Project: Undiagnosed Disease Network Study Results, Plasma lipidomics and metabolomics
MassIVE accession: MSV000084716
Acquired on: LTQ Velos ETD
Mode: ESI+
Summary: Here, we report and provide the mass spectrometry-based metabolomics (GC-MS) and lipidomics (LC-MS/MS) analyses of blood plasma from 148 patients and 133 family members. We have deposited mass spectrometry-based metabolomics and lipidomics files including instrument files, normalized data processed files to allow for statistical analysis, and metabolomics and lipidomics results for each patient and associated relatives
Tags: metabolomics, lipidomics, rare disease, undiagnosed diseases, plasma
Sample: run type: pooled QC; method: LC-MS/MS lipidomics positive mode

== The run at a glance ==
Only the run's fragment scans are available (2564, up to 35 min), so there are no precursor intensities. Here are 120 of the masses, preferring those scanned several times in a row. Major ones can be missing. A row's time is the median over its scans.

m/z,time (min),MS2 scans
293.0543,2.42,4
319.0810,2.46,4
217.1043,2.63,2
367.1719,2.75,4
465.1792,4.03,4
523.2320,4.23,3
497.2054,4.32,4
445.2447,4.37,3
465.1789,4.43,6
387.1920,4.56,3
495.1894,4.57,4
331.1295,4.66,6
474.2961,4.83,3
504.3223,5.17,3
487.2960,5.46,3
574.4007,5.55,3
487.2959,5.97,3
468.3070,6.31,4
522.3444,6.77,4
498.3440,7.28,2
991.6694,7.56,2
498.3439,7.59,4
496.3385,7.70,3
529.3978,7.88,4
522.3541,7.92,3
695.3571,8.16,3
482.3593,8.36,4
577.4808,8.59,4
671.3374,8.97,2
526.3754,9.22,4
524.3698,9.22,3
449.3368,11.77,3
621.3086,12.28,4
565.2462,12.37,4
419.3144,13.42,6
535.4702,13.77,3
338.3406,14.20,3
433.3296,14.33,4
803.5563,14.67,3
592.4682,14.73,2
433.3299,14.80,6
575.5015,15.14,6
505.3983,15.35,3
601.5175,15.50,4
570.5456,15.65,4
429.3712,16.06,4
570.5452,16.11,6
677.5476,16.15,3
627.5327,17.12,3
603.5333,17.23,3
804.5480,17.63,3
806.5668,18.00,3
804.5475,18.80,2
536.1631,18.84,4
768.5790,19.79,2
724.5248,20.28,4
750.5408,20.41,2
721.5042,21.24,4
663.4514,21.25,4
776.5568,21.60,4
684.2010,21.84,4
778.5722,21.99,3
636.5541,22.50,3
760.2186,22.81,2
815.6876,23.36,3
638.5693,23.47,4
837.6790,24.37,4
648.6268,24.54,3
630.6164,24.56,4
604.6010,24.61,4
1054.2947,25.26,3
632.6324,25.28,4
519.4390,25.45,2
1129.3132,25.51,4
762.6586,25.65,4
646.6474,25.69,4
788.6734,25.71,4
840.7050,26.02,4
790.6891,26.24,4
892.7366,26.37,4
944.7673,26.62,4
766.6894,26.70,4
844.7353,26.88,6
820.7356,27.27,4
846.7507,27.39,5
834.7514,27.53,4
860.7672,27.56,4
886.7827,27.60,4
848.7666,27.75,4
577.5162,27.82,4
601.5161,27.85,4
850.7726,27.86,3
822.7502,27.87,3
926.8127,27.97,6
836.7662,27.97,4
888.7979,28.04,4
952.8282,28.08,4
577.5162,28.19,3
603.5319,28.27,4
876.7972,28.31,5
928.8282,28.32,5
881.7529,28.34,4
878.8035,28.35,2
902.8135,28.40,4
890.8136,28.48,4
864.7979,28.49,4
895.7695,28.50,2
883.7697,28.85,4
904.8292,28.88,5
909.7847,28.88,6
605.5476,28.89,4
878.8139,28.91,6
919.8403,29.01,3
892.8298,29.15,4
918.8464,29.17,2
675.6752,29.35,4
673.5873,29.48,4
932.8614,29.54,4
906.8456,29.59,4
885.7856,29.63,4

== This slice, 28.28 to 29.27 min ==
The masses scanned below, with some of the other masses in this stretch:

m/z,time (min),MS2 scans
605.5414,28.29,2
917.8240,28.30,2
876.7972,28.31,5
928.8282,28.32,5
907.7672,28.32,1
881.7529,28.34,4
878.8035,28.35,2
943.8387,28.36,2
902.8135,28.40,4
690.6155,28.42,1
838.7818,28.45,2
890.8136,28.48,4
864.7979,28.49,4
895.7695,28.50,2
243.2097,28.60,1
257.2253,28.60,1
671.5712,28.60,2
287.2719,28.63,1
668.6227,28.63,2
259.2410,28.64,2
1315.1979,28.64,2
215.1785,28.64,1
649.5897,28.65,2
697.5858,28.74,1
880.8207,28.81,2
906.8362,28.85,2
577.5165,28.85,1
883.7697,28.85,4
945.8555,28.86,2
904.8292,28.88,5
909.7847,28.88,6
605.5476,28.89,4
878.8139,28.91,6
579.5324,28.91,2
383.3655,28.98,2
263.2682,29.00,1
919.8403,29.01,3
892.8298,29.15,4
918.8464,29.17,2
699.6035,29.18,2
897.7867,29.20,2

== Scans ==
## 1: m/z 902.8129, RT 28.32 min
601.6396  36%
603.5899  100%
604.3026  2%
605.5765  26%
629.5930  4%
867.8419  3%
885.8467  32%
Composition C57H108NO6+; not identified further. A better scan would help confirm this.

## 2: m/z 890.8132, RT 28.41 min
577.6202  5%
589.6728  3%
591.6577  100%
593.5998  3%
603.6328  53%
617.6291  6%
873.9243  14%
Composition C56H108NO6+; not identified further. A better scan would help confirm this.

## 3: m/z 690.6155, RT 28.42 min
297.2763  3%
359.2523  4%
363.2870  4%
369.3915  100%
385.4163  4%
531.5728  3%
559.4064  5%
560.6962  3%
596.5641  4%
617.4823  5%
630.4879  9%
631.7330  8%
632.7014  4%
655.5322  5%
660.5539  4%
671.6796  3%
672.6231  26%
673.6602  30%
Best ion formula, uncertain: C47H80NO2+. A better scan would help confirm this. Some main peaks are unassigned, so the spectrum may be mixed.

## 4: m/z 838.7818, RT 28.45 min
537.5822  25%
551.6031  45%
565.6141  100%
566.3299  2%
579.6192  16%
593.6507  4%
Composition C52H104NO6+; not identified further. Estimated probability 0.95. Likely class: Glycerolipids. A better scan would help confirm this.

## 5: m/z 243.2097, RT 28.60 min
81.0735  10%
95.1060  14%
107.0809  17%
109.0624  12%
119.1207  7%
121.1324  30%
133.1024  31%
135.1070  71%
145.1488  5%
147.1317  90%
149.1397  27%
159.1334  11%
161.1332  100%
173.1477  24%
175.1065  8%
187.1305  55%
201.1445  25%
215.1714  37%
Composition C18H27+; not identified further. A better scan would help confirm this. Some main peaks are unassigned, so the spectrum may be mixed.

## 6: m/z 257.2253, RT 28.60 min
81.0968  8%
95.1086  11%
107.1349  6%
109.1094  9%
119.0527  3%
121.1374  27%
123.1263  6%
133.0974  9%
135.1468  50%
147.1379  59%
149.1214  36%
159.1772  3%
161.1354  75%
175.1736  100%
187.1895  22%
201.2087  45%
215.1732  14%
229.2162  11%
Composition C19H29+; not identified further. A better scan would help confirm this. Some main peaks are unassigned, so the spectrum may be mixed.

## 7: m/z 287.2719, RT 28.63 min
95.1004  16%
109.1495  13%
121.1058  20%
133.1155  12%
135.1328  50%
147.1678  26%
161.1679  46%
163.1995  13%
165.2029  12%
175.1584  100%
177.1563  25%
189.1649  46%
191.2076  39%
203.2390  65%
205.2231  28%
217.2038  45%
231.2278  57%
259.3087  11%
Composition C21H35+; not identified further. A better scan would help confirm this. Some main peaks are unassigned, so the spectrum may be mixed.

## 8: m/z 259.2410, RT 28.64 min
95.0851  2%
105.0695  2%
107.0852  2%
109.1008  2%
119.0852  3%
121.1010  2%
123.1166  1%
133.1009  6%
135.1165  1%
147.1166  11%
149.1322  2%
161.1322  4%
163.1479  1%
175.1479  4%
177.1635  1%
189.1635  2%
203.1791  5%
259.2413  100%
Composition C19H31+; not identified further. Estimated probability 0.95.
Assigned peaks:
- m/z 95.0851 C7H11+
- m/z 105.0695 C8H9+
- m/z 107.0852 C8H11+
- m/z 109.1008 C8H13+
- m/z 119.0852 C9H11+
- m/z 121.1010 C9H13+
- m/z 123.1166 C9H15+
- m/z 133.1009 C10H13+
- m/z 135.1165 C10H15+
- m/z 147.1166 C11H15+
- m/z 149.1322 C11H17+
- m/z 161.1322 C12H17+ (loss of C7H14)
- m/z 163.1479 C12H19+ (loss of C7H12)
- m/z 175.1479 C13H19+ (loss of C6H12)
- m/z 177.1635 C13H21+ (loss of C6H10)
- m/z 189.1635 C14H21+ (loss of C5H10)
- m/z 203.1791 C15H23+ (loss of C4H8)
- m/z 259.2413 C19H31+ precursor

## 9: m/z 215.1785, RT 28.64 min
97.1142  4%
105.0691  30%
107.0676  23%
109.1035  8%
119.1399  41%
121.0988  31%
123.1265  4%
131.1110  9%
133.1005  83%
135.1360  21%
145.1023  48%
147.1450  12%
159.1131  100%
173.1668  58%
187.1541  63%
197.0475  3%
Best ion formula, uncertain: C16H23+. This spectrum alone may not be enough to confirm it. Some main peaks are unassigned, so the spectrum may be mixed.

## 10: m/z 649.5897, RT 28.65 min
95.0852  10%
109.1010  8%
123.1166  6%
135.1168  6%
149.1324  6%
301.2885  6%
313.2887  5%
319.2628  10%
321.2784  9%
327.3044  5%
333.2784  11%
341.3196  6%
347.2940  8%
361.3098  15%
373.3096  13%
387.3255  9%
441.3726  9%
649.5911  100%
Best ion formula, uncertain: C45H77O2+. Estimated probability 0.77.
Assigned peaks:
- m/z 95.0852 C7H11+
- m/z 109.1010 C8H13+
- m/z 123.1166 C9H15+
- m/z 135.1168 C10H15+
- m/z 149.1324 C11H17+
- m/z 301.2885 C22H37+
- m/z 313.2887 C23H37+
- m/z 319.2628 C21H35O2+
- m/z 321.2784 C21H37O2+
- m/z 327.3044 C24H39+
- m/z 333.2784 C22H37O2+
- m/z 341.3196 C25H41+
- m/z 347.2940 C23H39O2+
- m/z 361.3098 C24H41O2+
- m/z 373.3096 C25H41O2+
- m/z 387.3255 C26H43O2+
- m/z 441.3726 C30H49O2+
- m/z 649.5911 C45H77O2+ precursor

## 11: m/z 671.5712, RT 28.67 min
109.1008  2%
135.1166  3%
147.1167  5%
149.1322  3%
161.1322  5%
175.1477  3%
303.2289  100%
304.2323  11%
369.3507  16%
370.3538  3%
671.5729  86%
[M+Na]+ of C45H76O2. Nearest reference: CE 18:2; the fit is partial. (cholesteryl ester).
Assigned peaks:
- m/z 161.1322 C12H17+
- m/z 303.2289 C18H32NaO2+
- m/z 369.3507 C27H45+
- m/z 671.5729 C45H76NaO2+ precursor

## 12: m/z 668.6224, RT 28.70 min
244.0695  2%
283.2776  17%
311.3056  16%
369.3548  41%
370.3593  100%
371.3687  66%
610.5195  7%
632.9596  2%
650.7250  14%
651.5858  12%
Best ion formula, uncertain: C45H80NO2+. The selected precursor is its M+2 isotope peak.

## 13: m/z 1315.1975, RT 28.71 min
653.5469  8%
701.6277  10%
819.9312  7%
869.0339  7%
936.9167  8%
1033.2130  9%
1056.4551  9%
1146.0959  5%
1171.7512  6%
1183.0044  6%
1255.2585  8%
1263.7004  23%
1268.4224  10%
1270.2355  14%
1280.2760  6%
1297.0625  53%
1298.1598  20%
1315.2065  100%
Composition C90H156NO4+; not identified further. Another ion of the same compound would help confirm this.

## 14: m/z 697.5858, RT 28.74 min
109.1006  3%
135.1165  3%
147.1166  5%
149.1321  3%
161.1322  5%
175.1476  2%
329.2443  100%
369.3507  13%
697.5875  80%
Ion C47H78NaO2+, likely [M+Na]+ of C47H78O2; structure open. Estimated probability 0.95. Likely class: Steroids and steroid derivatives.
Assigned peaks:
- m/z 147.1166 C11H15+
- m/z 161.1322 C12H17+
- m/z 329.2443 C20H34NaO2+
- m/z 369.3507 C27H45+
- m/z 697.5875 C47H78NaO2+ precursor

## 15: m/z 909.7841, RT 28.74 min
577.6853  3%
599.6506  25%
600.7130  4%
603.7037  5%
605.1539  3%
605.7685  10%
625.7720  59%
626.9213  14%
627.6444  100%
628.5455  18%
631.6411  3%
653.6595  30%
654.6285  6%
Ion C57H106NaO6+, likely [M+Na]+ of C57H106O6; structure open. A better scan would help confirm this. Estimated probability 0.92.
Assigned peaks:
- m/z 627.6444 C44H83O+
- m/z 653.6595 C46H85O+

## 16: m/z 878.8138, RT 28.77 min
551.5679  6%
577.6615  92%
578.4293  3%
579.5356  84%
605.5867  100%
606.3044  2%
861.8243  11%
Best ion formula, uncertain: C55H108NO6+.
Assigned peaks:
- m/z 577.6615 C41H85+
- m/z 605.5867 C40H77O3+

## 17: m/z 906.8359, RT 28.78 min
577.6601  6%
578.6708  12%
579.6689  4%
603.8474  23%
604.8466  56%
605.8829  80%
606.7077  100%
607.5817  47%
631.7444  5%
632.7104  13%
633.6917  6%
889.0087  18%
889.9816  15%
Best ion formula, uncertain: C57H110NO6+. The selected precursor is its M+2 isotope peak.

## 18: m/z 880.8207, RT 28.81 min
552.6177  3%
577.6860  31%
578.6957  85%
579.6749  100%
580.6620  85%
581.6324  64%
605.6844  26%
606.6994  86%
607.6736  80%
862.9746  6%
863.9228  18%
Composition C55H108NO6+; not identified further. The selected precursor is its M+2 isotope peak.

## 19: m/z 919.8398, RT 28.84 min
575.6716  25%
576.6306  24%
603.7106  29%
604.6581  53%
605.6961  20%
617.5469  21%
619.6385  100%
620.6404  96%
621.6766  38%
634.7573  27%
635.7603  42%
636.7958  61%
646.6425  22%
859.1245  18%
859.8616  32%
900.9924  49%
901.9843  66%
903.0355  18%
Best ion formula, uncertain: C57H111N2O6+. Another ion of the same compound would help confirm this.

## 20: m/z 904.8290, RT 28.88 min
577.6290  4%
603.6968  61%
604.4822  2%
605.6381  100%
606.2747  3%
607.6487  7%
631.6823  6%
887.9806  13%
Elutes with scan 15, and the two masses fit one molecule, C57H106O6, as [M+Na]+ there and [M+NH4]+ here. That would make the ion C57H110NO6+.

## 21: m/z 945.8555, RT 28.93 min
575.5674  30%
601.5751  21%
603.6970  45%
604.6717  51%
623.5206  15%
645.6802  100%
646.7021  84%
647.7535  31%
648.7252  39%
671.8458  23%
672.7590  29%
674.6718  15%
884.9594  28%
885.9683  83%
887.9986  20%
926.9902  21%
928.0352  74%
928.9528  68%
Best ion formula, uncertain: C59H113N2O6+. Another ion of the same compound would help confirm this.

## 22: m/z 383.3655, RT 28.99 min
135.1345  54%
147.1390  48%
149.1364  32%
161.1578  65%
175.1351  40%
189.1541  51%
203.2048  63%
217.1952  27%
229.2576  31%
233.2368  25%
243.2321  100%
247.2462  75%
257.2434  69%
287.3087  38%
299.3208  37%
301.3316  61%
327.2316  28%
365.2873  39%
Composition C28H47+; not identified further. A better scan would help confirm this. Some main peaks are unassigned, so the spectrum may be mixed.

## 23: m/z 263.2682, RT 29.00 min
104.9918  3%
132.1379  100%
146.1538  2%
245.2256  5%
Best ion formula, uncertain: C14H35N2O2+. Estimated probability 0.74.
Assigned peaks:
- m/z 132.1379 C7H18NO+

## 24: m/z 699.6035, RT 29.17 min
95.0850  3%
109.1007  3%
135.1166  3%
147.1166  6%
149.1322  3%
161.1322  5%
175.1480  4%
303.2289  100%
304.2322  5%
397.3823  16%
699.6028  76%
Likely SE 29:1/18:2, CCCCCC=CCC=CCCCCCCCC(=O)OC1CCC2(C)C(=CCC3C2CCC2(C)C(C(C)CCC(CC)C(C)C)CCC32)C1 or a close isomer (C47H80O2, [M+Na]+). Estimated probability 0.79. Likely class: Steroids and steroid derivatives.
Assigned peaks:
- m/z 147.1166 C11H15+
- m/z 161.1322 C12H17+
- m/z 303.2289 C18H32NaO2+
- m/z 397.3823 C29H49+
- m/z 699.6028 C47H80NaO2+ precursor

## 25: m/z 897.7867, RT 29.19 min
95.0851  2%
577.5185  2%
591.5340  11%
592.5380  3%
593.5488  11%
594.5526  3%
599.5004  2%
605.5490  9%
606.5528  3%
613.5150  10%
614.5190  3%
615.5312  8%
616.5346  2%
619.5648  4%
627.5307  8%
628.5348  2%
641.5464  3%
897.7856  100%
Ion C56H106NaO6+, likely [M+Na]+ of C56H106O6; structure open. Estimated probability 0.82. Likely class: Glycerolipids.
Assigned peaks:
- m/z 95.0851 C7H11+
- m/z 577.5185 C37H69O4+
- m/z 591.5340 C38H71O4+
- m/z 599.5004 C37H68NaO4+
- m/z 605.5490 C39H73O4+
- m/z 613.5150 C38H70NaO4+
- m/z 619.5648 C40H75O4+
- m/z 627.5307 C39H72NaO4+
- m/z 641.5464 C40H74NaO4+
- m/z 897.7856 C56H106NaO6+ precursor

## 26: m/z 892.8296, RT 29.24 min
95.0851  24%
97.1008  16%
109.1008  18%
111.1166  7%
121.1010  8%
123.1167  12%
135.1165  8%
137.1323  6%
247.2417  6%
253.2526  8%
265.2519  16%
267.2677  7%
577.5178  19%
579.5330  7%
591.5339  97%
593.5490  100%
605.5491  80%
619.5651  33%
Elutes with scan 25, and together they fit one molecule, C56H106O6, as [M+Na]+ there and [M+NH4]+ here. triacylglycerol; TG 53:1; C56H106O6; [M+NH4]+. Only the total of carbons and double bonds is known.
Assigned peaks:
- m/z 95.0851 C7H11+
- m/z 97.1008 C7H13+
- m/z 109.1008 C8H13+
- m/z 111.1166 C8H15+
- m/z 121.1010 C9H13+
- m/z 123.1167 C9H15+
- m/z 135.1165 C10H15+
- m/z 137.1323 C10H17+
- m/z 247.2417 C18H31+
- m/z 253.2526 C17H33O+
- m/z 265.2519 C18H33O+
- m/z 267.2677 C18H35O+
- m/z 577.5178 C37H69O4+
- m/z 579.5330 C37H71O4+
- m/z 591.5339 C38H71O4+
- m/z 593.5490 C38H73O4+
- m/z 605.5491 C39H73O4+
- m/z 619.5651 C40H75O4+

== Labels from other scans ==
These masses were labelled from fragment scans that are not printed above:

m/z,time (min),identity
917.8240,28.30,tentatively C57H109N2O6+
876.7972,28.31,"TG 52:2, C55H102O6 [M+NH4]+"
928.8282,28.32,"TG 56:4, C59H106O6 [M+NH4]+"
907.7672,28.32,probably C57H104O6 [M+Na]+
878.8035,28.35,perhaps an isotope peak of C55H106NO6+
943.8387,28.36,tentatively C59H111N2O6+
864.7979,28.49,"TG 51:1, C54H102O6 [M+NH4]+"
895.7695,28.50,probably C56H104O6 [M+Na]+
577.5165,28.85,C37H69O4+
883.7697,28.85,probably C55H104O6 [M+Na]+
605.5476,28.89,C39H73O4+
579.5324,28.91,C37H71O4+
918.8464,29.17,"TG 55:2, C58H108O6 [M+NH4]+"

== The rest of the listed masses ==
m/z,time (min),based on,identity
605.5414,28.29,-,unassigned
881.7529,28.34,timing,probably [M+Na]+ of the molecule that gives 876.7972 (TG 52:2)
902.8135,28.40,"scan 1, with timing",probably [M+NH4]+ of the molecule that gives 907.7672 (C57H104O6)
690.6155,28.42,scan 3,tentatively C47H80NO2+ (the spectrum may be mixed)
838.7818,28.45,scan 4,probably C52H104NO6+
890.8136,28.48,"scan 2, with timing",probably [M+NH4]+ of the molecule that gives 895.7695 (C56H104O6)
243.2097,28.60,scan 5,probably C18H27+ (the spectrum may be mixed)
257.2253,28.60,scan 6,probably C19H29+ (the spectrum may be mixed)
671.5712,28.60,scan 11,"tentatively CE 18:2 or an isomer, C45H76O2 [M+Na]+"
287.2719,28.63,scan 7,probably C21H35+ (the spectrum may be mixed)
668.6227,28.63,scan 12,perhaps an isotope peak of C45H80NO2+
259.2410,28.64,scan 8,C19H31+
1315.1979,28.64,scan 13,probably C90H156NO4+
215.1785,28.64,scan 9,tentatively C16H23+ (the spectrum may be mixed)
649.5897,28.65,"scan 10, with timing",probably [M+H]+ of the molecule that gives 671.5712 (tentatively CE 18:2 or an isomer)
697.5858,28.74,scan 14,probably C47H78O2 [M+Na]+
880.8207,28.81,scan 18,perhaps an isotope peak of C55H108NO6+
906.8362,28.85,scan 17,perhaps an isotope peak of C57H110NO6+
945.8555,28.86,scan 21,tentatively C59H113N2O6+
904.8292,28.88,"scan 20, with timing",probably [M+NH4]+ of the molecule that gives 909.7847 (C57H106O6)
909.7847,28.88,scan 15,probably C57H106O6 [M+Na]+
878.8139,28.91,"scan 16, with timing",probably [M+NH4]+ of the molecule that gives 883.7697 (C55H104O6)
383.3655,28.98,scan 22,probably C28H47+ (the spectrum may be mixed)
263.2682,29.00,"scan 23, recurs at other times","tentatively C14H35N2O2+ (perhaps background, or a peak's tail)"
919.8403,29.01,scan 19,tentatively C57H111N2O6+
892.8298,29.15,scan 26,"TG 53:1, C56H106O6 [M+NH4]+"
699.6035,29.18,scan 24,"likely SE 29:1/18:2 or an isomer, C47H80O2 [M+Na]+"
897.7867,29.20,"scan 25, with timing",probably [M+Na]+ of the molecule that gives 892.8298 (TG 53:1)

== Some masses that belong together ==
- At 28.31 min, 2 masses probably come from one molecule, TG 52:2 (C55H102O6): 876.7972 [M+NH4]+ and 881.7529 [M+Na]+.
- At 28.32 min, 2 masses probably come from one molecule, C57H104O6: 907.7672 [M+Na]+ and 902.8135 [M+NH4]+.
- At 28.50 min, 2 masses probably come from one molecule, C56H104O6: 895.7695 [M+Na]+ and 890.8136 [M+NH4]+.
- At 28.60 min, 2 masses probably come from one molecule, tentatively CE 18:2 or an isomer (C45H76O2): 671.5712 [M+Na]+ and 649.5897 [M+H]+.
- At 28.85 min, 2 masses probably come from one molecule, C55H104O6: 883.7697 [M+Na]+ and 878.8139 [M+NH4]+.
- At 28.88 min, 2 masses probably come from one molecule, C57H106O6: 909.7847 [M+Na]+ and 904.8292 [M+NH4]+.
- At 29.15 min, 2 masses probably come from one molecule, TG 53:1 (C56H106O6): 892.8298 [M+NH4]+ and 897.7867 [M+Na]+.